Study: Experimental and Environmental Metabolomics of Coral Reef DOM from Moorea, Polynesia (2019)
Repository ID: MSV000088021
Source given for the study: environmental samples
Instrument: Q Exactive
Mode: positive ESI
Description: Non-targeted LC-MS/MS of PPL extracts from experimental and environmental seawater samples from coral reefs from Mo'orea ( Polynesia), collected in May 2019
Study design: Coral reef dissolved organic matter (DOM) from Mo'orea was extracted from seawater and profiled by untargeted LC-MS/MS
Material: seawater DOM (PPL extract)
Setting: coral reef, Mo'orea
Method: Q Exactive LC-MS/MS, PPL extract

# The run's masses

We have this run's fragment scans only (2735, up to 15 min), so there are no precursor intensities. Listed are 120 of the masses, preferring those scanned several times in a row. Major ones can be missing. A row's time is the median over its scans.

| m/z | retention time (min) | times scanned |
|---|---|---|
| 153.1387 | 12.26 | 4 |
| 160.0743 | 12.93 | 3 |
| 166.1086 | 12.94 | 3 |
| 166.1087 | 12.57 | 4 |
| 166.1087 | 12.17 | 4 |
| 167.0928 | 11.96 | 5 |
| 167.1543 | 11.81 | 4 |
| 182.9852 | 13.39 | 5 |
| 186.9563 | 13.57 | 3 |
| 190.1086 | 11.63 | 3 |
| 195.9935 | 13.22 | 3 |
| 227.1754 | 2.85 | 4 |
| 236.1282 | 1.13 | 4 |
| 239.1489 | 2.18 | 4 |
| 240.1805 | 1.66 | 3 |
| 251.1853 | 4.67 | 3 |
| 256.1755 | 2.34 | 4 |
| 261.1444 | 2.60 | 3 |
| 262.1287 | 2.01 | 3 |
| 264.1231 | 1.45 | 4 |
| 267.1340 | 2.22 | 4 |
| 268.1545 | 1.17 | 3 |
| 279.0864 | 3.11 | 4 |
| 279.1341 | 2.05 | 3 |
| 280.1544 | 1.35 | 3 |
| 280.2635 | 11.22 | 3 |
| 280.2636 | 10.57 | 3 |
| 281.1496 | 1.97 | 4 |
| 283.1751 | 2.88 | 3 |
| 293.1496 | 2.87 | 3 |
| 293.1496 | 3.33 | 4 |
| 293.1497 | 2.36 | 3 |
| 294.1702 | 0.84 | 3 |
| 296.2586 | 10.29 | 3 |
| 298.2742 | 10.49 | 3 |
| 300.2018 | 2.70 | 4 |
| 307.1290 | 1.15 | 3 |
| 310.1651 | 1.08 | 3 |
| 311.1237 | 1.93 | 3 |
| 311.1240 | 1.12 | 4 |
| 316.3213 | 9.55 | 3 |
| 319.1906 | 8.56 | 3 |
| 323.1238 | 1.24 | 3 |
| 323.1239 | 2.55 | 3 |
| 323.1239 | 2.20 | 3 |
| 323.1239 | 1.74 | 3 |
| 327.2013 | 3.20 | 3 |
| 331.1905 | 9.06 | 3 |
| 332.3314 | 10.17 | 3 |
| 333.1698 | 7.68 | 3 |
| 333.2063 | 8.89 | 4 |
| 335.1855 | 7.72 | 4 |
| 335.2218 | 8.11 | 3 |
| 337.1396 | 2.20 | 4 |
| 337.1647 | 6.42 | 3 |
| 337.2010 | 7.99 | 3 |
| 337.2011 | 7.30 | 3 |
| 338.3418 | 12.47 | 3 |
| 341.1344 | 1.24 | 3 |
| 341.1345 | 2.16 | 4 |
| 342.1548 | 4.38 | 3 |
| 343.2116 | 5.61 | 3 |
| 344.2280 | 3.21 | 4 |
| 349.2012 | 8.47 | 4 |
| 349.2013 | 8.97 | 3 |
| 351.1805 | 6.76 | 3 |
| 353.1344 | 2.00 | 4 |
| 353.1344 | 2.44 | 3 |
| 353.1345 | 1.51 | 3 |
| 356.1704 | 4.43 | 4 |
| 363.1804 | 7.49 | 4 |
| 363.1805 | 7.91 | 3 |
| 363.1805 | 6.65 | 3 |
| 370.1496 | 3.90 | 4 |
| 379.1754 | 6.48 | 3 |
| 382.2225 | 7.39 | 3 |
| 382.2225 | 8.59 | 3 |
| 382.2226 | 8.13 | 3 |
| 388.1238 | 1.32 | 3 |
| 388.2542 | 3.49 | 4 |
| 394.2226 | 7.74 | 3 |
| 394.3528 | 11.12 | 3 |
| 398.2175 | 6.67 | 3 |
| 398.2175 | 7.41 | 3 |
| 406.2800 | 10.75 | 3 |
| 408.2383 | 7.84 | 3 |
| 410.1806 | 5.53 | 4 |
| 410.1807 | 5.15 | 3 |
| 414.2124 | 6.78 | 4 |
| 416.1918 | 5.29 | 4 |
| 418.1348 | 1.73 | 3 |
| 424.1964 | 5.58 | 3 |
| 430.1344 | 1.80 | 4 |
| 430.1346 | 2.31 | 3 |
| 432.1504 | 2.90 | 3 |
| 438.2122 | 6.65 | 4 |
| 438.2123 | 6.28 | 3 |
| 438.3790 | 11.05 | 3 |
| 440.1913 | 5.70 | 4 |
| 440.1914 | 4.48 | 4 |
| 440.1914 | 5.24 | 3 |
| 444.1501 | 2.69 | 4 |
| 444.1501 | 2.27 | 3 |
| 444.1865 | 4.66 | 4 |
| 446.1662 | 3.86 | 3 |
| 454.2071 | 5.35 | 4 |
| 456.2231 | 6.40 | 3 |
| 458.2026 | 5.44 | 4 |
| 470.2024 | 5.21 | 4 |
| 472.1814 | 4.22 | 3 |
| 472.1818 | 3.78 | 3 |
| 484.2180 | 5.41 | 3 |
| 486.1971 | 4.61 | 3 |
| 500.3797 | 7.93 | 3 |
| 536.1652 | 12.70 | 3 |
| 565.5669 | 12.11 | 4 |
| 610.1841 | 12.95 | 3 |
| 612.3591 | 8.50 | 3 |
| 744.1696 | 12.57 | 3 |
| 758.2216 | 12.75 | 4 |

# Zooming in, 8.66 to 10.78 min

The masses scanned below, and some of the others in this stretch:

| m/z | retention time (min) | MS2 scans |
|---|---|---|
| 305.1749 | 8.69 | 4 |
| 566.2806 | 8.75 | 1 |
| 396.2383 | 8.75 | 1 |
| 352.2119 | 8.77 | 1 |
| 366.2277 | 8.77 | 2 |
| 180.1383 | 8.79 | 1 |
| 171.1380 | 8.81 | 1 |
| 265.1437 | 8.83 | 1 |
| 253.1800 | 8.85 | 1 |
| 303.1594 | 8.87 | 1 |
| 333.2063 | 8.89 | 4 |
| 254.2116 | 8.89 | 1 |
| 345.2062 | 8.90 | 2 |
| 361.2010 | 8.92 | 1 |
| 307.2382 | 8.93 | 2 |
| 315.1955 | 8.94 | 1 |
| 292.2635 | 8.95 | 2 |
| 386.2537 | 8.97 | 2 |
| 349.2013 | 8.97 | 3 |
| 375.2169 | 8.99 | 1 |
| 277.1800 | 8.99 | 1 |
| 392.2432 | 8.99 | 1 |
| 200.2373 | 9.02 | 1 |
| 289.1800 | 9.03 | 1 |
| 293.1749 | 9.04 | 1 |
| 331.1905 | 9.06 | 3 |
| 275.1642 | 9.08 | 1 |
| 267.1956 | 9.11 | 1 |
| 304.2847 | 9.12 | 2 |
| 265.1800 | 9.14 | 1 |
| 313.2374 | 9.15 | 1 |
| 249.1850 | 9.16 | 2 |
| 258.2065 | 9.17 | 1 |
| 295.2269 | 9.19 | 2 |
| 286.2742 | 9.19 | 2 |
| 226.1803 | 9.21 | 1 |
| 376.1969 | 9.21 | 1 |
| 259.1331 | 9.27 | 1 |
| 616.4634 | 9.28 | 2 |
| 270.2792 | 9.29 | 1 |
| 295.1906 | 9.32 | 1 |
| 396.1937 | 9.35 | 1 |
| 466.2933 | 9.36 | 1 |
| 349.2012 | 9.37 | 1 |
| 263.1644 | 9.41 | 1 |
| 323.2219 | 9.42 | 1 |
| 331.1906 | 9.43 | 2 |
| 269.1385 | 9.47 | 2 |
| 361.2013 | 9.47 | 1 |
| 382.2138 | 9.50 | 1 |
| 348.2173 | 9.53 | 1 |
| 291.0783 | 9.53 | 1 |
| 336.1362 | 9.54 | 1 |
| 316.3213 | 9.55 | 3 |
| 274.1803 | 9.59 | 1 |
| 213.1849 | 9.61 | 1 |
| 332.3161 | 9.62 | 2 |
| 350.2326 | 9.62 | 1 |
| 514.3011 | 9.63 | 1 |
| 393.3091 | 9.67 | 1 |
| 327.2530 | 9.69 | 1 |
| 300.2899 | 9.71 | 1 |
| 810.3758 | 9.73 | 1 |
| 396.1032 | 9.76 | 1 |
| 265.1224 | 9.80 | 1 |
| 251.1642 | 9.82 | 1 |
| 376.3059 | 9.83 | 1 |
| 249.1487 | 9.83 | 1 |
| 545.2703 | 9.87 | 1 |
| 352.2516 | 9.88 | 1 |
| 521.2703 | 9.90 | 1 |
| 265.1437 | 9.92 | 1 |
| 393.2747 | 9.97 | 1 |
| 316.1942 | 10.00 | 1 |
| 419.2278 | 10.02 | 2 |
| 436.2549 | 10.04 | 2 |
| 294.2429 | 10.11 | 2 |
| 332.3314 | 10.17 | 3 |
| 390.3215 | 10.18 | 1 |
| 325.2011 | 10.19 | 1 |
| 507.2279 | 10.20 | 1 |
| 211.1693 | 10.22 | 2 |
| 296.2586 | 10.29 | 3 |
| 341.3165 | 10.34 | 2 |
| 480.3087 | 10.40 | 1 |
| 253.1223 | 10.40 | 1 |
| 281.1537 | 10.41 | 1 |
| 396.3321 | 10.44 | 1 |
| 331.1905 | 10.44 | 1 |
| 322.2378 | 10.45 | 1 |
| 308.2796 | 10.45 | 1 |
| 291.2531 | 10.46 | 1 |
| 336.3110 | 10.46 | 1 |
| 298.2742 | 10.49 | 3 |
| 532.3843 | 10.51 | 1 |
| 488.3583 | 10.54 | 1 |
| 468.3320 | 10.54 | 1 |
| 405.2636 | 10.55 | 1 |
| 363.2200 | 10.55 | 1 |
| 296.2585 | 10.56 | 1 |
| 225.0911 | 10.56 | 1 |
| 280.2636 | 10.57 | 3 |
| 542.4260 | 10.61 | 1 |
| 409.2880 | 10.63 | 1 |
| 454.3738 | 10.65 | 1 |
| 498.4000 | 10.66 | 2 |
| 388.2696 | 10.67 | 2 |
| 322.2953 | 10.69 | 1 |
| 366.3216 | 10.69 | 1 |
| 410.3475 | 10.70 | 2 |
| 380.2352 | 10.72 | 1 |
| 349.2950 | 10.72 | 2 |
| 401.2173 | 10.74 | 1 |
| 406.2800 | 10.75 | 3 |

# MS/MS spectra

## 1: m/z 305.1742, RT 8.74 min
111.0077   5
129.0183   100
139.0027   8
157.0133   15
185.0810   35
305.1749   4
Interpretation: Composition C18H25O4+; not identified further.
Annotated peaks: 111.0077: C5H3O3+; 129.0183: C5H5O4+; 185.0810: C9H13O4+; 305.1749: C18H25O4+ precursor

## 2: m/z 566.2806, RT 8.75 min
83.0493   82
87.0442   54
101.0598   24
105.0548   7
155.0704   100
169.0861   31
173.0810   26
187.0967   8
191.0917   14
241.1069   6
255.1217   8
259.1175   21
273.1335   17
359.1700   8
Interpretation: Likely formula C25H40O13 ([M+NH4]+, ion C25H44NO13+). Class: Carboxylic acids and derivatives.
Annotated peaks: 83.0493: C5H7O+; 87.0442: C4H7O2+; 101.0598: C5H9O2+; 105.0548: C4H9O3+; 155.0704: C8H11O3+; 169.0861: C9H13O3+; 173.0810: C8H13O4+; 187.0967: C9H15O4+; 191.0917: C8H15O5+; 241.1069: C12H17O5+; 259.1175: C12H19O6+; 273.1335: C13H21O6+; 359.1700: C17H27O8+

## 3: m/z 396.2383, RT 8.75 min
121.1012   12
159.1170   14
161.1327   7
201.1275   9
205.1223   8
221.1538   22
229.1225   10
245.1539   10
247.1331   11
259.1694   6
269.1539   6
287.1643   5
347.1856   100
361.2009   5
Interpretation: Likely formula C21H30O6 ([M+NH4]+, ion C21H34NO6+).
Annotated peaks: 121.1012: C9H13+; 159.1170: C12H15+; 161.1327: C12H17+; 201.1275: C14H17O+; 205.1223: C13H17O2+; 221.1538: C14H21O2+; 245.1539: C16H21O2+; 247.1331: C15H19O3+; 259.1694: C17H23O2+; 269.1539: C18H21O2+; 287.1643: C18H23O3+; 347.1856: C20H27O5+; 361.2009: C21H29O5+ loss of H2O + NH3

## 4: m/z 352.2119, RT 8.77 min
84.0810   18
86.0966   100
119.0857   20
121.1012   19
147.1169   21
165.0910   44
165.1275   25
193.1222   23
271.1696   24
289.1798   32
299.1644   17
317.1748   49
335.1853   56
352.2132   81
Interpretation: Composition C19H30NO5+; not identified further.
Annotated peaks: 119.0857: C9H11+; 121.1012: C9H13+; 147.1169: C11H15+; 165.0910: C10H13O2+; 165.1275: C11H17O+; 193.1222: C12H17O2+; 271.1696: C18H23O2+; 289.1798: C18H25O3+ loss of CH5NO2; 299.1644: C19H23O3+ loss of 2 H2O + NH3; 317.1748: C19H25O4+ loss of H2O + NH3; 335.1853: C19H27O5+ loss of NH3; 352.2132: C19H30NO5+ precursor

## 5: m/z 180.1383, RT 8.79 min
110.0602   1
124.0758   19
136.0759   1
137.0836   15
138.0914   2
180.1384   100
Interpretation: Composition C11H18NO+; not identified further.
Annotated peaks: 110.0602: C6H8NO+ loss of C5H10; 124.0758: C7H10NO+ loss of C4H8; 136.0759: C8H10NO+ loss of C3H8; 137.0836: C8H11NO+•; 138.0914: C8H12NO+ loss of C3H6; 180.1384: C11H18NO+ precursor

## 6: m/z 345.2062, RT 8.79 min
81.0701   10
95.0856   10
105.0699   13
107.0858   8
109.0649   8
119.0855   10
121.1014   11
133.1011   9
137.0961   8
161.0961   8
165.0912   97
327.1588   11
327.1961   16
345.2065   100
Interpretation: Composition C21H29O4+; not identified further.
Annotated peaks: 81.0701: C6H9+; 95.0856: C7H11+; 105.0699: C8H9+; 107.0858: C8H11+; 109.0649: C7H9O+; 119.0855: C9H11+; 121.1014: C9H13+; 133.1011: C10H13+; 137.0961: C9H13O+; 161.0961: C11H13O+; 165.0912: C10H13O2+; 327.1961: C21H27O3+ loss of H2O; 345.2065: C21H29O4+ precursor

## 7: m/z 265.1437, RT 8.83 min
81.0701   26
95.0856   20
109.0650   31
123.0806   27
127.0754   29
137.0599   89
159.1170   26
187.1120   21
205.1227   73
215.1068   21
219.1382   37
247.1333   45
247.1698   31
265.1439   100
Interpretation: Composition C15H21O4+; not identified further.
Annotated peaks: 81.0701: C6H9+; 95.0856: C7H11+; 109.0650: C7H9O+; 123.0806: C8H11O+; 127.0754: C7H11O2+; 137.0599: C8H9O2+; 159.1170: C12H15+; 187.1120: C13H15O+ loss of C2H6O3; 205.1227: C13H17O2+ loss of C2H4O2; 215.1068: C14H15O2+; 219.1382: C14H19O2+ loss of CH2O2; 247.1333: C15H19O3+ loss of H2O; 265.1439: C15H21O4+ precursor

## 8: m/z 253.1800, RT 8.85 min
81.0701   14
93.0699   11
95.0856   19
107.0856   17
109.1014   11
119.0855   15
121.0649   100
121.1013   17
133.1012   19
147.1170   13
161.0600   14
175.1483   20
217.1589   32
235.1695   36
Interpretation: Likely formula C15H24O3 ([M+H]+, ion C15H25O3+).
Annotated peaks: 81.0701: C6H9+; 93.0699: C7H9+; 95.0856: C7H11+; 107.0856: C8H11+; 109.1014: C8H13+; 119.0855: C9H11+; 121.0649: C8H9O+; 121.1013: C9H13+; 133.1012: C10H13+; 147.1170: C11H15+; 175.1483: C13H19+ loss of C2H6O3; 217.1589: C15H21O+ loss of 2 H2O; 235.1695: C15H23O2+ loss of H2O

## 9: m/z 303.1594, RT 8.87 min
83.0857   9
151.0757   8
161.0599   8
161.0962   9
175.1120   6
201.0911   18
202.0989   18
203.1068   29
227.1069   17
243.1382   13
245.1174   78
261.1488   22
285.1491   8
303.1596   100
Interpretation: Composition C18H23O4+; not identified further.
Annotated peaks: 83.0857: C6H11+; 151.0757: C9H11O2+; 161.0599: C10H9O2+; 161.0962: C11H13O+; 175.1120: C12H15O+; 201.0911: C13H13O2+; 202.0989: C13H14O2+•; 203.1068: C13H15O2+; 227.1069: C15H15O2+ loss of C3H8O2; 243.1382: C16H19O2+ loss of C2H4O2; 245.1174: C15H17O3+ loss of C3H6O; 261.1488: C16H21O3+ loss of C2H2O; 285.1491: C18H21O3+ loss of H2O; 303.1596: C18H23O4+ precursor

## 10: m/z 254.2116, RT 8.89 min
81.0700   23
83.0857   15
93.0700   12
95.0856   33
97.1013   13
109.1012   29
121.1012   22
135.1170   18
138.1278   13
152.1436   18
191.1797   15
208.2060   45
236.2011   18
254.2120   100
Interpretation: Composition C15H28NO2+; not identified further.
Annotated peaks: 81.0700: C6H9+; 83.0857: C6H11+; 93.0700: C7H9+; 95.0856: C7H11+; 97.1013: C7H13+; 109.1012: C8H13+; 121.1012: C9H13+; 135.1170: C10H15+; 138.1278: C9H16N+; 152.1436: C10H18N+; 191.1797: C14H23+ loss of CH5NO2; 208.2060: C14H26N+ loss of CH2O2; 236.2011: C15H26NO+ loss of H2O; 254.2120: C15H28NO2+ precursor

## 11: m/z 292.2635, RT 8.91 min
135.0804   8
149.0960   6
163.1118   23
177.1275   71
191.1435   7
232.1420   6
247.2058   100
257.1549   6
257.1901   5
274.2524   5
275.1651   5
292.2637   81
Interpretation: Composition C19H34NO+; not identified further. Class: Benzene and substituted derivatives.
Annotated peaks: 135.0804: C9H11O+; 149.0960: C10H13O+; 163.1118: C11H15O+; 177.1275: C12H17O+; 191.1435: C13H19O+; 247.2058: C17H27O+ loss of C2H7N; 274.2524: C19H32N+ loss of H2O; 292.2637: C19H34NO+ precursor

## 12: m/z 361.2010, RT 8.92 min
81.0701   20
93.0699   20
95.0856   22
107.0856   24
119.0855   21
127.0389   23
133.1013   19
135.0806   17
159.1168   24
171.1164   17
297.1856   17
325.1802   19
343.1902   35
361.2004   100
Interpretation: Composition C21H29O5+; not identified further.
Annotated peaks: 81.0701: C6H9+; 93.0699: C7H9+; 95.0856: C7H11+; 107.0856: C8H11+; 119.0855: C9H11+; 127.0389: C6H7O3+; 133.1013: C10H13+; 135.0806: C9H11O+; 159.1168: C12H15+; 171.1164: C13H15+; 297.1856: C20H25O2+ loss of CH2O2 + H2O; 325.1802: C21H25O3+ loss of 2 H2O; 343.1902: C21H27O4+ loss of H2O; 361.2004: C21H29O5+ precursor

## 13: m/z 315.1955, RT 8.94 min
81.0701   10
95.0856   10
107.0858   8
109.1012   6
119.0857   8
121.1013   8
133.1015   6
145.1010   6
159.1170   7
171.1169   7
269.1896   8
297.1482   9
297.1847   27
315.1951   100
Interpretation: Composition C20H27O3+; not identified further.
Annotated peaks: 81.0701: C6H9+; 95.0856: C7H11+; 107.0858: C8H11+; 109.1012: C8H13+; 119.0857: C9H11+; 121.1013: C9H13+; 133.1015: C10H13+; 145.1010: C11H13+; 159.1170: C12H15+; 171.1169: C13H15+; 269.1896: C19H25O+ loss of CH2O2; 297.1847: C20H25O2+ loss of H2O; 315.1951: C20H27O3+ precursor

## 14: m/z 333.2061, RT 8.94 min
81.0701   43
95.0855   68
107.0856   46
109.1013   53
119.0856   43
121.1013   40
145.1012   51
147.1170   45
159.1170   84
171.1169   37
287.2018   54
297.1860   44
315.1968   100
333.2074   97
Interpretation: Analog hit: 7-hydroxy-10-(hydroxymethyl)-4,8,11,15-tetramethylbicyclo[11.2.0]pentadeca-4,8,14-trien-6-one | CC1=CC(=O)C(O)C(C)=CC(CO)C(C)CC2C=C(C)C2CC1 | [M+H-H2O]+ | delta +31.9898 | +O2. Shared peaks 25, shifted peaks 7. That gives C20H29O4+. Treat the relationship as a lead only.
Annotated peaks: 81.0701: C6H9+; 95.0855: C7H11+; 107.0856: C8H11+; 109.1013: C8H13+; 119.0856: C9H11+; 121.1013: C9H13+; 145.1012: C11H13+; 147.1170: C11H15+; 159.1170: C12H15+; 171.1169: C13H15+; 287.2018: C19H27O2+ loss of CH2O2; 297.1860: C20H25O2+ loss of 2 H2O; 315.1968: C20H27O3+ loss of H2O; 333.2074: C20H29O4+ precursor

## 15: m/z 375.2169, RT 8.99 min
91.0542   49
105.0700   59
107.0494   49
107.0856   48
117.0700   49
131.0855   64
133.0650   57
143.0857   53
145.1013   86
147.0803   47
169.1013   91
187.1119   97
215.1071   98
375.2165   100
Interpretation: Composition C22H31O5+; not identified further.
Structure candidates, most likely first: Cicaprost, CCC#CCC(C)C(O)C#CC1C(O)CC2CC(=CCOCC(=O)O)CC21 as [M+H]+ (0.47); 10-hydroperoxy-h4-neuroprostane, CCC=CCC1C2CC(OO2)C1C=CC(CC=CCC=CCCC(=O)O)OO as [M+H-H2O]+ (0.15); CCC=CCC=CCC(C=CC1C2CC(OO2)C1CC=CCCC(=O)O)OO as [M+H-H2O]+ (0.08); not listed (0.30)
Annotated peaks: 91.0542: C7H7+; 105.0700: C8H9+; 107.0494: C7H7O+; 107.0856: C8H11+; 117.0700: C9H9+; 131.0855: C10H11+; 133.0650: C9H9O+; 143.0857: C11H11+; 145.1013: C11H13+; 147.0803: C10H11O+; 169.1013: C13H13+; 187.1119: C13H15O+; 215.1071: C14H15O2+; 375.2165: C22H31O5+ precursor

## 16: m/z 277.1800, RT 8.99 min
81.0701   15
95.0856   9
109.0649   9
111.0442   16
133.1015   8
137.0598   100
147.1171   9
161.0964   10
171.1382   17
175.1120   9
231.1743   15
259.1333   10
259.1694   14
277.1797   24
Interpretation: Composition C17H25O3+; not identified further.
Annotated peaks: 81.0701: C6H9+; 95.0856: C7H11+; 109.0649: C7H9O+; 111.0442: C6H7O2+; 133.1015: C10H13+; 137.0598: C8H9O2+; 147.1171: C11H15+; 161.0964: C11H13O+; 171.1382: C10H19O2+; 175.1120: C12H15O+; 231.1743: C16H23O+ loss of CH2O2; 259.1694: C17H23O2+ loss of H2O; 277.1797: C17H25O3+ precursor

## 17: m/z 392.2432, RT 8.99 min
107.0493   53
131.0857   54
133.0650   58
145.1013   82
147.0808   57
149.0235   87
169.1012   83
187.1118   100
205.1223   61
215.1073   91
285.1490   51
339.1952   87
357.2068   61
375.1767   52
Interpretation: Likely formula C22H30O5 ([M+NH4]+, ion C22H34NO5+).
Annotated peaks: 107.0493: C7H7O+; 131.0857: C10H11+; 133.0650: C9H9O+; 145.1013: C11H13+; 147.0808: C10H11O+; 149.0235: C8H5O3+; 169.1012: C13H13+; 187.1118: C13H15O+; 205.1223: C13H17O2+; 215.1073: C14H15O2+; 339.1952: C22H27O3+ loss of 2 H2O + NH3; 357.2068: C22H29O4+ loss of H2O + NH3

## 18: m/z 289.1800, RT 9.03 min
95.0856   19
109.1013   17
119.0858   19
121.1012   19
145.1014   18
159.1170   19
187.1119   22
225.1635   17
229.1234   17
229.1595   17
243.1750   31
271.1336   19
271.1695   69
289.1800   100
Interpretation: Composition C18H25O3+; not identified further.
Annotated peaks: 95.0856: C7H11+; 109.1013: C8H13+; 119.0858: C9H11+; 121.1012: C9H13+; 145.1014: C11H13+; 159.1170: C12H15+; 187.1119: C13H15O+; 225.1635: C17H21+ loss of CH2O2 + H2O; 229.1234: C15H17O2+ loss of C3H8O; 229.1595: C16H21O+ loss of C2H4O2; 243.1750: C17H23O+ loss of CH2O2; 271.1695: C18H23O2+ loss of H2O; 289.1800: C18H25O3+ precursor

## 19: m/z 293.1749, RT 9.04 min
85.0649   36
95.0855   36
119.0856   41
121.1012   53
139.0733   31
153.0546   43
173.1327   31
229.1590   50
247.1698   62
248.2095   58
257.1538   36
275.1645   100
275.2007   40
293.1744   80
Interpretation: Composition C17H25O4+; not identified further.
Annotated peaks: 85.0649: C5H9O+; 95.0855: C7H11+; 119.0856: C9H11+; 121.1012: C9H13+; 153.0546: C8H9O3+; 173.1327: C13H17+; 229.1590: C16H21O+ loss of CH2O2 + H2O; 247.1698: C16H23O2+ loss of CH2O2; 257.1538: C17H21O2+ loss of 2 H2O; 275.1645: C17H23O3+ loss of H2O; 293.1744: C17H25O4+ precursor

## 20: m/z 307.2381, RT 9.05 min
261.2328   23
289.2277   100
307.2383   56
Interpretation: Composition C18H31N2O2+; not identified further.
Annotated peaks: 261.2328: C17H29N2+ loss of CH2O2; 289.2277: C18H29N2O+ loss of H2O; 307.2383: C18H31N2O2+ precursor

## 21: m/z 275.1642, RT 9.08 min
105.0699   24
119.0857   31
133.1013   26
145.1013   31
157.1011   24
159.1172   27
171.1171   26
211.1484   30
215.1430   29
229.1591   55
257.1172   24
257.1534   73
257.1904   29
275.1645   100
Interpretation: Composition C17H23O3+; not identified further.
Annotated peaks: 105.0699: C8H9+; 119.0857: C9H11+; 133.1013: C10H13+; 145.1013: C11H13+; 157.1011: C12H13+; 159.1172: C12H15+; 171.1171: C13H15+; 211.1484: C16H19+ loss of CH2O2 + H2O; 215.1430: C15H19O+ loss of C2H4O2; 229.1591: C16H21O+ loss of CH2O2; 257.1534: C17H21O2+ loss of H2O; 275.1645: C17H23O3+ precursor

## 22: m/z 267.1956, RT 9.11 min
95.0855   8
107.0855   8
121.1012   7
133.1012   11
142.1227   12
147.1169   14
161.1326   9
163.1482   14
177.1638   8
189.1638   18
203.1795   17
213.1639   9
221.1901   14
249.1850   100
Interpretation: Likely formula C16H26O3 ([M+H]+, ion C16H27O3+).
Annotated peaks: 95.0855: C7H11+; 107.0855: C8H11+; 121.1012: C9H13+; 133.1012: C10H13+; 147.1169: C11H15+; 161.1326: C12H17+; 163.1482: C12H19+; 177.1638: C13H21+ loss of C3H6O3; 189.1638: C14H21+ loss of C2H6O3; 203.1795: C15H23+ loss of CH2O2 + H2O; 213.1639: C16H21+ loss of 3 H2O; 221.1901: C15H25O+ loss of CH2O2; 249.1850: C16H25O2+ loss of H2O

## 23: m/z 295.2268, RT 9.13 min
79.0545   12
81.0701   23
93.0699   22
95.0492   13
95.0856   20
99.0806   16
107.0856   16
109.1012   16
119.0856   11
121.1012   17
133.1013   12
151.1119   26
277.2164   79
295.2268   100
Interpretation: Composition C18H31O3+; not identified further.
Annotated peaks: 79.0545: C6H7+; 81.0701: C6H9+; 93.0699: C7H9+; 95.0492: C6H7O+; 95.0856: C7H11+; 99.0806: C6H11O+; 107.0856: C8H11+; 109.1012: C8H13+; 119.0856: C9H11+; 121.1012: C9H13+; 133.1013: C10H13+; 151.1119: C10H15O+; 277.2164: C18H29O2+ loss of H2O; 295.2268: C18H31O3+ precursor

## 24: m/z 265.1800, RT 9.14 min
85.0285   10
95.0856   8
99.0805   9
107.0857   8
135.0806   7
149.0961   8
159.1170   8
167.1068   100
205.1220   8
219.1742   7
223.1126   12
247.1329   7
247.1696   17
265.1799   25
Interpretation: Composition C16H25O3+; not identified further.
Annotated peaks: 85.0285: C4H5O2+; 95.0856: C7H11+; 99.0805: C6H11O+; 107.0857: C8H11+; 135.0806: C9H11O+; 149.0961: C10H13O+; 159.1170: C12H15+; 167.1068: C10H15O2+ loss of C6H10O; 205.1220: C13H17O2+ loss of C3H8O; 219.1742: C15H23O+ loss of CH2O2; 247.1696: C16H23O2+ loss of H2O; 265.1799: C16H25O3+ precursor

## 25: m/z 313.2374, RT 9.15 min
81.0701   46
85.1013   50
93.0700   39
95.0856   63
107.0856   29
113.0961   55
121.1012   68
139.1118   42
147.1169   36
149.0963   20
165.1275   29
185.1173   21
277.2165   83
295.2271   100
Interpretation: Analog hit: FA 18:2;O3 | [M+H-H2O]+ | delta +2.0157 | +H2. (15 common, 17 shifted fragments) That gives C18H33O4+. The scaffold is a hypothesis.
Annotated peaks: 81.0701: C6H9+; 85.1013: C6H13+; 93.0700: C7H9+; 95.0856: C7H11+; 107.0856: C8H11+; 113.0961: C7H13O+; 121.1012: C9H13+; 139.1118: C9H15O+; 147.1169: C11H15+; 149.0963: C10H13O+; 165.1275: C11H17O+; 277.2165: C18H29O2+ loss of 2 H2O; 295.2271: C18H31O3+ loss of H2O

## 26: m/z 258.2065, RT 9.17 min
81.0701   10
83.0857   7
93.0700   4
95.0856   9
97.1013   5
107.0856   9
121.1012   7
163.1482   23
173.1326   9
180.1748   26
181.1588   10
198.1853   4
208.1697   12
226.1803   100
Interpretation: Likely formula C14H27NO3 ([M+H]+, ion C14H28NO3+). Class: Fatty Acyls.
Structure candidates for C14H27NO3 [M+H]+, most likely first: COC(=O)CCCCCCCCCCCC(N)=O (in silico) (0.09); 14-amino-14-oxotetradecanoic acid, NC(=O)CCCCCCCCCCCCC(=O)O (in silico) (0.03); not listed (0.88)
Annotated peaks: 81.0701: C6H9+; 83.0857: C6H11+; 93.0700: C7H9+; 95.0856: C7H11+; 97.1013: C7H13+; 107.0856: C8H11+; 121.1012: C9H13+; 163.1482: C12H19+; 173.1326: C13H17+; 180.1748: C12H22N+ loss of C2H6O3; 181.1588: C12H21O+ loss of C2H7NO2; 198.1853: C12H24NO+ loss of C2H4O2; 208.1697: C13H22NO+; 226.1803: C13H24NO2+ loss of CH4O

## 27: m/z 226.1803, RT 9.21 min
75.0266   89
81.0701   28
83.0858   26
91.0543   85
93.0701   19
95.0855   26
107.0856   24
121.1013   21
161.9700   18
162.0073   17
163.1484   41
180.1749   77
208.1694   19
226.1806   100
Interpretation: Composition C13H24NO2+; not identified further.
Structure candidates, most likely first: 13-amino-13-oxotridecanoic acid, NC(=O)CCCCCCCCCCCC(=O)O as [M+H-H2O]+ (in silico) (0.07); 12-cyanododecanoic acid, N#CCCCCCCCCCCCC(=O)O as [M+H]+ (0.04); not listed (0.89)
Annotated peaks: 81.0701: C6H9+; 83.0858: C6H11+; 91.0543: C7H7+; 93.0701: C7H9+; 95.0855: C7H11+; 107.0856: C8H11+; 121.1013: C9H13+; 163.1484: C12H19+ loss of CH5NO2; 180.1749: C12H22N+ loss of CH2O2; 208.1694: C13H22NO+ loss of H2O; 226.1806: C13H24NO2+ precursor

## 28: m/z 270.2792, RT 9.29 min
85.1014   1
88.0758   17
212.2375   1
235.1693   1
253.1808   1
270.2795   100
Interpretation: Composition C17H36NO+; not identified further.
Structure candidates for C17H35NO [M+H]+, most likely first: Heptadecanamide, CCCCCCCCCCCCCCCCC(N)=O (0.20); not listed (0.80)
Annotated peaks: 85.1014: C6H13+; 88.0758: C4H10NO+; 212.2375: C14H30N+ loss of C3H6O; 270.2795: C17H36NO+ precursor

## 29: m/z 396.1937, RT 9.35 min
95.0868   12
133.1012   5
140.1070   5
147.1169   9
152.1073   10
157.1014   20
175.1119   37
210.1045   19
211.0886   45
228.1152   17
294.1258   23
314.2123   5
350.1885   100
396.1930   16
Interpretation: Composition C21H31ClNO4+; not identified further.
Annotated peaks: 133.1012: C10H13+; 140.1070: C8H14NO+; 147.1169: C11H15+; 152.1073: C9H14NO+; 157.1014: C12H13+; 175.1119: C12H15O+; 210.1045: C12H17ClN+; 211.0886: C12H16ClO+; 228.1152: C12H19ClNO+; 294.1258: C16H21ClNO2+; 314.2123: C20H28NO2+ loss of CH3ClO2; 350.1885: C20H29ClNO2+ loss of CH2O2; 396.1930: C21H31ClNO4+ precursor

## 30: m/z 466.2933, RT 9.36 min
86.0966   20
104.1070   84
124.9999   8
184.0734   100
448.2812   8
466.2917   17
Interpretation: lysophosphatidylcholine; LPC 14:1; C22H44NO7P; [M+H]+.
Annotated peaks: 86.0966: C5H12N+; 104.1070: C5H14NO+; 124.9999: C2H6O4P+; 184.0734: C5H15NO4P+; 448.2812: C22H43NO6P+ loss of H2O; 466.2917: C22H45NO7P+ precursor

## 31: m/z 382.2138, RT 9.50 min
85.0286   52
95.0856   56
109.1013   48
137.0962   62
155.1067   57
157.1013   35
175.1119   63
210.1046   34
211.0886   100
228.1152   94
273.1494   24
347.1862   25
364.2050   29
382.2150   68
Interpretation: Level 4: C20H32NO4P | [M+H]+.
Annotated peaks: 95.0856: C7H11+; 109.1013: C8H13+; 137.0962: C9H13O+; 157.1013: C12H13+; 175.1119: C12H15O+; 364.2050: C20H31NO3P+ loss of H2O; 382.2150: C20H33NO4P+ precursor

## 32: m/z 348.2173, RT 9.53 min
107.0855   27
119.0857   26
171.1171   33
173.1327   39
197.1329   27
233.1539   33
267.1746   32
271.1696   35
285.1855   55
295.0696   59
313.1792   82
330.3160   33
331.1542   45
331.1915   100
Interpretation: Likely formula C20H26O4 ([M+NH4]+, ion C20H30NO4+).
Annotated peaks: 107.0855: C8H11+; 119.0857: C9H11+; 171.1171: C13H15+; 173.1327: C13H17+; 197.1329: C15H17+; 233.1539: C15H21O2+; 267.1746: C19H23O+; 271.1696: C18H23O2+ loss of C2H7NO2; 285.1855: C19H25O2+ loss of CH5NO2; 313.1792: C20H25O3+ loss of H2O + NH3; 331.1915: C20H27O4+ loss of NH3

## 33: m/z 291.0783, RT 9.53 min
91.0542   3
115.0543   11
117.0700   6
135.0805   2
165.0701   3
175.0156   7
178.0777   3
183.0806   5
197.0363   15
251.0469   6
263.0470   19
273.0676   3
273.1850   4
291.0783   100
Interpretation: Likely metal adduct ion.

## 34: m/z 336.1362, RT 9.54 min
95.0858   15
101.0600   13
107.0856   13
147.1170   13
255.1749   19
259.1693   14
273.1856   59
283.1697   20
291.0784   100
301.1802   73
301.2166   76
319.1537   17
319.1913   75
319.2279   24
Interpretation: Precursor loses C2H7N to 291.0784. Low-mass fragments fit 147.1170 C11H15+, 107.0856 C8H11+, 101.0600 C5H9O2+, 95.0858 C7H11+.

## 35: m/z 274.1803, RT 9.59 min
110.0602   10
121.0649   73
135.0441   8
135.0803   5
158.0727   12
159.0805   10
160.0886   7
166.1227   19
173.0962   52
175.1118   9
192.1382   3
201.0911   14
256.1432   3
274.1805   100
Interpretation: Likely formula C17H23NO2 ([M+H]+, ion C17H24NO2+). Class: Phenol ethers.
Structure candidates for C17H23NO2 [M+H]+, most likely first: 6-(4-methoxyphenyl)-N-(2-methylpropyl)hexa-2,4-dienamide, COc1ccc(CC=CC=CC(=O)NCC(C)C)cc1 (0.43); not listed (0.57)
Annotated peaks: 110.0602: C6H8NO+; 121.0649: C8H9O+; 135.0441: C8H7O2+; 135.0803: C9H11O+; 158.0727: C11H10O+•; 159.0805: C11H11O+; 166.1227: C10H16NO+; 173.0962: C12H13O+; 175.1118: C12H15O+ loss of C5H9NO; 192.1382: C12H18NO+ loss of C5H6O; 201.0911: C13H13O2+ loss of C4H11N; 274.1805: C17H24NO2+ precursor

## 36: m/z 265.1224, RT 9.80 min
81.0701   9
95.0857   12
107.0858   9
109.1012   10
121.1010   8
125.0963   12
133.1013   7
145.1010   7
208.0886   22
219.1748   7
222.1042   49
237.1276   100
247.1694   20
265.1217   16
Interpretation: Composition C18H17O2+; not identified further.
Annotated peaks: 81.0701: C6H9+; 95.0857: C7H11+; 107.0858: C8H11+; 133.1013: C10H13+; 145.1010: C11H13+; 208.0886: C15H12O+•; 222.1042: C16H14O+•; 237.1276: C17H17O+ loss of CO; 265.1217: C18H17O2+ precursor

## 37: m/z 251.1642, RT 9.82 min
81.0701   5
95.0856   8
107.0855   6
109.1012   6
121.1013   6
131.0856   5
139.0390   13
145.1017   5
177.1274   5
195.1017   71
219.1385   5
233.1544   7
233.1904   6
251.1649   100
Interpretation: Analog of alpha-Cyperone (C=C(C)C1C=C2C(C)C(=O)CCC2(C)CC1); mass difference +31.9898, +O2. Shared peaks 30, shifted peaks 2. Likely C15H22O3, observed as [M+H]+. Treat the relationship as a lead only.
Annotated peaks: 81.0701: C6H9+; 95.0856: C7H11+; 107.0855: C8H11+; 109.1012: C8H13+; 121.1013: C9H13+; 131.0856: C10H11+; 145.1017: C11H13+; 177.1274: C12H17O+ loss of C3H6O2; 195.1017: C11H15O3+ loss of C4H8; 233.1544: C15H21O2+ loss of H2O; 251.1649: C15H23O3+ precursor

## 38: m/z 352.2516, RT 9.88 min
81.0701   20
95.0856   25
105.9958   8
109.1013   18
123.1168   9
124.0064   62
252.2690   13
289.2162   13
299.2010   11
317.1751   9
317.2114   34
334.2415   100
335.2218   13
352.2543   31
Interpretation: Likely formula C17H37NO4S ([M+H]+, ion C17H38NO4S+). Class: Organic sulfonic acids and derivatives.
Annotated peaks: 81.0701: C6H9+; 95.0856: C7H11+; 105.9958: C2H4NO2S+; 109.1013: C8H13+; 123.1168: C9H15+; 124.0064: C2H6NO3S+; 252.2690: C17H34N+; 334.2415: C17H36NO3S+ loss of H2O; 352.2543: C17H38NO4S+ precursor

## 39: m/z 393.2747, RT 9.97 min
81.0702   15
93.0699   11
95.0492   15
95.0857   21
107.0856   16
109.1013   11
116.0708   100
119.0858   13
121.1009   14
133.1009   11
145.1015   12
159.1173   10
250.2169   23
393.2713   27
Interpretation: Best ion formula, uncertain: C22H37N2O4+.
Annotated peaks: 81.0702: C6H9+; 93.0699: C7H9+; 95.0492: C6H7O+; 95.0857: C7H11+; 107.0856: C8H11+; 109.1013: C8H13+; 116.0708: C5H10NO2+; 119.0858: C9H11+; 121.1009: C9H13+; 133.1009: C10H13+; 145.1015: C11H13+; 159.1173: C12H15+; 250.2169: C16H28NO+; 393.2713: C22H37N2O4+ precursor

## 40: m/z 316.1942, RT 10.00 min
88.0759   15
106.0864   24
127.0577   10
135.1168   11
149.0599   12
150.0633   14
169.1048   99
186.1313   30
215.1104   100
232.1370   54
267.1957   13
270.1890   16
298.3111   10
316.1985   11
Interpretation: Likely formula C16H29NO3S ([M+H]+, ion C16H30NO3S+).
Annotated peaks: 88.0759: C4H10NO+; 106.0864: C4H12NO2+; 127.0577: C7H11S+; 135.1168: C10H15+; 149.0599: C9H9O2+; 169.1048: C10H17S+; 186.1313: C10H20NS+; 215.1104: C11H19O2S+; 232.1370: C11H22NO2S+ loss of C5H8O; 267.1957: C16H27O3+ loss of H3NS; 270.1890: C15H28NOS+ loss of CH2O2

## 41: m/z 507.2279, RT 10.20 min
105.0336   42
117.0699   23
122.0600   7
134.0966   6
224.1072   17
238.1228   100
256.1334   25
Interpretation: Neutral formula C32H30N2O4 ([M+H]+); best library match Asperphenamate, SMILES O=C(NC(COC(=O)C(Cc1ccccc1)NC(=O)c1ccccc1)Cc1ccccc1)c1ccccc1. Compound class: Organic acids and derivatives > Carboxylic acids and derivatives.
Annotated peaks: 105.0336: C7H5O+ benzoyl; 117.0699: C9H9+; 122.0600: C7H8NO+ (*NC(=O)c1ccccc1); 134.0966: C9H12N+; 224.1072: C15H14NO+ (*C(Cc1ccccc1)NC(=O)c1ccccc1); 238.1228: C16H16NO+ (*CC(Cc1ccccc1)NC(=O)c1ccccc1); 256.1334: C16H18NO2+

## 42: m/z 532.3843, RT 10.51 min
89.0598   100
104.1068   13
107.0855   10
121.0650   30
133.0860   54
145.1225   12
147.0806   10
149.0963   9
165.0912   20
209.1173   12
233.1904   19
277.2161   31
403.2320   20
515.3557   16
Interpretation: Composition C28H54NO8+; not identified further. Class: Benzene and substituted derivatives.
Annotated peaks: 107.0855: C8H11+; 121.0650: C8H9O+; 145.1225: C8H17O2+; 147.0806: C10H11O+; 149.0963: C10H13O+; 165.0912: C10H13O2+; 209.1173: C12H17O3+; 233.1904: C16H25O+; 277.2161: C18H29O2+; 403.2320: C20H35O8+

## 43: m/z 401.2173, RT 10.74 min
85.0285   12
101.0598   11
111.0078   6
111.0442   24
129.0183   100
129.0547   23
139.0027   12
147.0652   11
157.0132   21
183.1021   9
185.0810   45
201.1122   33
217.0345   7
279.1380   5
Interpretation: Best ion formula, uncertain: C20H33O8+.
Annotated peaks: 85.0285: C4H5O2+; 101.0598: C5H9O2+; 111.0078: C5H3O3+; 111.0442: C6H7O2+; 129.0183: C5H5O4+; 129.0547: C6H9O3+; 147.0652: C6H11O4+; 157.0132: C6H5O5+; 183.1021: C10H15O3+; 185.0810: C9H13O4+; 201.1122: C10H17O4+; 217.0345: C8H9O7+

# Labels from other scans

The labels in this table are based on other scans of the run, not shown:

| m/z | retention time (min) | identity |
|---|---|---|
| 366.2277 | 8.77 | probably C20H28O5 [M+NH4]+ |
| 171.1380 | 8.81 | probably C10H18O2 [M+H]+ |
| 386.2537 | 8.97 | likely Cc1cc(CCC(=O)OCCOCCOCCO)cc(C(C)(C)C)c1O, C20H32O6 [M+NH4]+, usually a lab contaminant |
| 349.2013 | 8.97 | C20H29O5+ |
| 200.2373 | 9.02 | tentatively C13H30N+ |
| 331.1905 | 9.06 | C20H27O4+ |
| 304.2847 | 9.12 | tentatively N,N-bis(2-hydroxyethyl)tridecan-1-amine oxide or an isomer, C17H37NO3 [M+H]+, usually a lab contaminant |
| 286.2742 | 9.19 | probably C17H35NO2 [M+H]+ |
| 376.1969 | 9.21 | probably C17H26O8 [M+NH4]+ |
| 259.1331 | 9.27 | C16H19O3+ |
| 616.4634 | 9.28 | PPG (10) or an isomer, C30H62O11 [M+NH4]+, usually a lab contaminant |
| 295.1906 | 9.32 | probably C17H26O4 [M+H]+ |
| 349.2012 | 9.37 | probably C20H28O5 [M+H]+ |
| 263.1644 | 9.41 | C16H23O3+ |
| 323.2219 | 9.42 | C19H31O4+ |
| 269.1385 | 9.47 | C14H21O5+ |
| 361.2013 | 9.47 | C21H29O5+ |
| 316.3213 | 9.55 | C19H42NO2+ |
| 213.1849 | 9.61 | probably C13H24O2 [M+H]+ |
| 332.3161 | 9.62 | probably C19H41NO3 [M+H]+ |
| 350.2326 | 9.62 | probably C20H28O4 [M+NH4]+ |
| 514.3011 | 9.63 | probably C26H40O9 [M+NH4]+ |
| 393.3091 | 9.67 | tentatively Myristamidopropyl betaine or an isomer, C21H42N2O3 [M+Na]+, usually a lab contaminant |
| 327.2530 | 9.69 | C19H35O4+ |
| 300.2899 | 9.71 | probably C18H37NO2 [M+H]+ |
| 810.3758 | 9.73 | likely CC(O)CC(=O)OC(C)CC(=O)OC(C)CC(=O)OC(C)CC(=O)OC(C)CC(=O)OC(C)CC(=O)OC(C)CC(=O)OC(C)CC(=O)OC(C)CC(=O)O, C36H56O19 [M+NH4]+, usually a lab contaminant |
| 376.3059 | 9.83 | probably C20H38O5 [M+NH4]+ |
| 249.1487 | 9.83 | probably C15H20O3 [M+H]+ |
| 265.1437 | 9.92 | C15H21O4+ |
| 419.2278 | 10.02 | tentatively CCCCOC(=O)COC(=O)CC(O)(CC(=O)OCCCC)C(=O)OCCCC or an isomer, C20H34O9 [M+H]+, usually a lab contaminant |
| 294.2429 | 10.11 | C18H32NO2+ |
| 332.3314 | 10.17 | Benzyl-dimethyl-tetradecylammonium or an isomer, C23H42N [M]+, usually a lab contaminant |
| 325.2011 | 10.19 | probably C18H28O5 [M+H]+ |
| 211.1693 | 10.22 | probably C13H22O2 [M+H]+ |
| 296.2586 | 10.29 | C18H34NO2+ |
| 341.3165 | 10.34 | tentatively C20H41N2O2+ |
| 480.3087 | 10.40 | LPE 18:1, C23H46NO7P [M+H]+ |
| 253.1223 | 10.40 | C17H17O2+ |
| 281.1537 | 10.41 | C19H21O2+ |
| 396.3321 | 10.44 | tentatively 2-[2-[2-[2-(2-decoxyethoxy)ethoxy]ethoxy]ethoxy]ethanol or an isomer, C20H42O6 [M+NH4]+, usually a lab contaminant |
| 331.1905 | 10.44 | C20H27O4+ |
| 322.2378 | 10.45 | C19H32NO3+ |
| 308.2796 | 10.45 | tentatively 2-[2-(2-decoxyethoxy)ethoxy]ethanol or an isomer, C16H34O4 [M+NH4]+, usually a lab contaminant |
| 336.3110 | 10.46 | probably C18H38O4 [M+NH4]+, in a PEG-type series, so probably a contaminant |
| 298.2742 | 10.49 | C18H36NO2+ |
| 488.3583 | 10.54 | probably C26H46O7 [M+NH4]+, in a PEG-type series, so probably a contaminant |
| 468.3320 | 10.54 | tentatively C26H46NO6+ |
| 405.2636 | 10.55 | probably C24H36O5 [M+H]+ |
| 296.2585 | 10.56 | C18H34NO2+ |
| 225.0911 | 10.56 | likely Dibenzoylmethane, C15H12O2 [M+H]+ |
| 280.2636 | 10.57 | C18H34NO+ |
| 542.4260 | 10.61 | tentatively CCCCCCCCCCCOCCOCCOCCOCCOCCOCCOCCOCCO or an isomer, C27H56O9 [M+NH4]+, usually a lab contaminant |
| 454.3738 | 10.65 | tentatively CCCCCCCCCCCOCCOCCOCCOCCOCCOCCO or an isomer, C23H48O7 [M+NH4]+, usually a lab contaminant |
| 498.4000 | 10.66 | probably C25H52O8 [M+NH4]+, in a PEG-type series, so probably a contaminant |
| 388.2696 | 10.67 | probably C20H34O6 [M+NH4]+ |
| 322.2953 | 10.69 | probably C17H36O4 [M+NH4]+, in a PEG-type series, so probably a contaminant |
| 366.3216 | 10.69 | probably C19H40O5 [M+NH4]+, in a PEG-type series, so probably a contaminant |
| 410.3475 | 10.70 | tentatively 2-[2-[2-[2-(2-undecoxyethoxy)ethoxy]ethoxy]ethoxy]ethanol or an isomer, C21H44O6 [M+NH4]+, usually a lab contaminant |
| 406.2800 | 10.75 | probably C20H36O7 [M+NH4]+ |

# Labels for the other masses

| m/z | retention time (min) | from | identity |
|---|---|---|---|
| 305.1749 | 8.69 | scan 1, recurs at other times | C18H25O4+ (perhaps background, or a peak's tail) |
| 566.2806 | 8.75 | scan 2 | probably C25H40O13 [M+NH4]+ |
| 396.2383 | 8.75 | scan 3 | probably C21H30O6 [M+NH4]+ |
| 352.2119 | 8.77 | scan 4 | C19H30NO5+ |
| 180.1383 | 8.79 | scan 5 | C11H18NO+ |
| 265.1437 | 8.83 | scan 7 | C15H21O4+ |
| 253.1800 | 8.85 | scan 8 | probably C15H24O3 [M+H]+ |
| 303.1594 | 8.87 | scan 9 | C18H23O4+ |
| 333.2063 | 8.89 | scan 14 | C20H29O4+ |
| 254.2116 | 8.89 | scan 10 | C15H28NO2+ |
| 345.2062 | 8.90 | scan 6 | C21H29O4+ |
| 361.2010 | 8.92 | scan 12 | C21H29O5+ |
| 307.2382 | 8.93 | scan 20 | C18H31N2O2+ |
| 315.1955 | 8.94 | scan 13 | C20H27O3+ |
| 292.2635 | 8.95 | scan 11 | C19H34NO+ |
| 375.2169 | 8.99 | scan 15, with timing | probably [M+H]+ of the molecule that gives 392.2432 (C22H30O5) |
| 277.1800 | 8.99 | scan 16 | C17H25O3+ |
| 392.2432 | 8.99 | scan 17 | probably C22H30O5 [M+NH4]+ |
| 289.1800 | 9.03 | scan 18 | C18H25O3+ |
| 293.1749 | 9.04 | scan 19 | C17H25O4+ |
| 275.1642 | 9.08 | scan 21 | C17H23O3+ |
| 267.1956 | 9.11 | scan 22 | probably C16H26O3 [M+H]+ |
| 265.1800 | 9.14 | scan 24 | C16H25O3+ |
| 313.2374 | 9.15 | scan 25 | C18H33O4+ |
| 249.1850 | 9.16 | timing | probably [M+H-H2O]+ of the molecule that gives 267.1956 (C16H26O3) |
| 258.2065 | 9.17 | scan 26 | probably C14H27NO3 [M+H]+ |
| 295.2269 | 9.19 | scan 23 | C18H31O3+ |
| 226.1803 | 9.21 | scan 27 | C13H24NO2+ |
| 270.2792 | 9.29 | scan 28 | C17H36NO+ |
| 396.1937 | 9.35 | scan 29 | C21H31ClNO4+ |
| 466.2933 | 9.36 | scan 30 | LPC 14:1, C22H44NO7P [M+H]+ |
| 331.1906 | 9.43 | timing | probably [M+H-H2O]+ of the molecule that gives 349.2012 (C20H28O5) |
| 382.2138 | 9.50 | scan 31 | probably C20H32NO4P [M+H]+ |
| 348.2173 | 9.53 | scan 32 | probably C20H26O4 [M+NH4]+ |
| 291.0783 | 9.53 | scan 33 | probably a metal adduct ion |
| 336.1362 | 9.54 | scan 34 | unassigned |
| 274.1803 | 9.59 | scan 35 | probably C17H23NO2 [M+H]+ |
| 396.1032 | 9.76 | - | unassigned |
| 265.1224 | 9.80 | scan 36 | C18H17O2+ |
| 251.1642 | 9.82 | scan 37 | probably C15H22O3 [M+H]+ |
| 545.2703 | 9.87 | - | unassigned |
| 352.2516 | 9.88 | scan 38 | probably C17H37NO4S [M+H]+ |
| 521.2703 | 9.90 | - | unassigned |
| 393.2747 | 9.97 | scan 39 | tentatively C22H37N2O4+ |
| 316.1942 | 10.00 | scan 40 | probably C16H29NO3S [M+H]+ |
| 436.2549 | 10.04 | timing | probably [M+NH4]+ of the molecule that gives 419.2278 (C20H34O9), usually a lab contaminant |
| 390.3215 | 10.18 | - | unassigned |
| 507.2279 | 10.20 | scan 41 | putatively Asperphenamate, C32H30N2O4 [M+H]+ |
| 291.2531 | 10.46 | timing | probably [M+H]+ of the molecule that gives 308.2796 (tentatively 2-[2-(2-decoxyethoxy)ethoxy]ethanol or an isomer), usually a lab contaminant |
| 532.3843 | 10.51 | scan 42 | C28H54NO8+, in a PEG-type series, so probably a contaminant |
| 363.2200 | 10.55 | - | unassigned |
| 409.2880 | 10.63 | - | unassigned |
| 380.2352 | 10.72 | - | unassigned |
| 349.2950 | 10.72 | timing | probably [M+H]+ of the molecule that gives 366.3216 (C19H40O5), in a PEG-type series, so probably a contaminant |
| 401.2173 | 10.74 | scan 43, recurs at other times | tentatively C20H33O8+ (perhaps background, or a peak's tail) |

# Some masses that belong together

- At 8.99 min, 2 masses probably come from one molecule, C22H30O5: 392.2432 [M+NH4]+ and 375.2169 [M+H]+.
- At 9.11 min, 2 masses probably come from one molecule, C16H26O3: 267.1956 [M+H]+ and 249.1850 [M+H-H2O]+.
- At 9.37 min, 2 masses probably come from one molecule, C20H28O5: 349.2012 [M+H]+ and 331.1906 [M+H-H2O]+.
- At 10.02 min, 2 masses probably come from one molecule, tentatively CCCCOC(=O)COC(=O)CC(O)(CC(=O)OCCCC)C(=O)OCCCC or an isomer (C20H34O9), usually a lab contaminant: 419.2278 [M+H]+ and 436.2549 [M+NH4]+.
- At 10.45 min, 2 masses probably come from one molecule, tentatively 2-[2-(2-decoxyethoxy)ethoxy]ethanol or an isomer (C16H34O4), usually a lab contaminant: 308.2796 [M+NH4]+ and 291.2531 [M+H]+.
- At 10.69 min, 2 masses probably come from one molecule, C19H40O5, in a PEG-type series, so probably a contaminant: 366.3216 [M+NH4]+ and 349.2950 [M+H]+.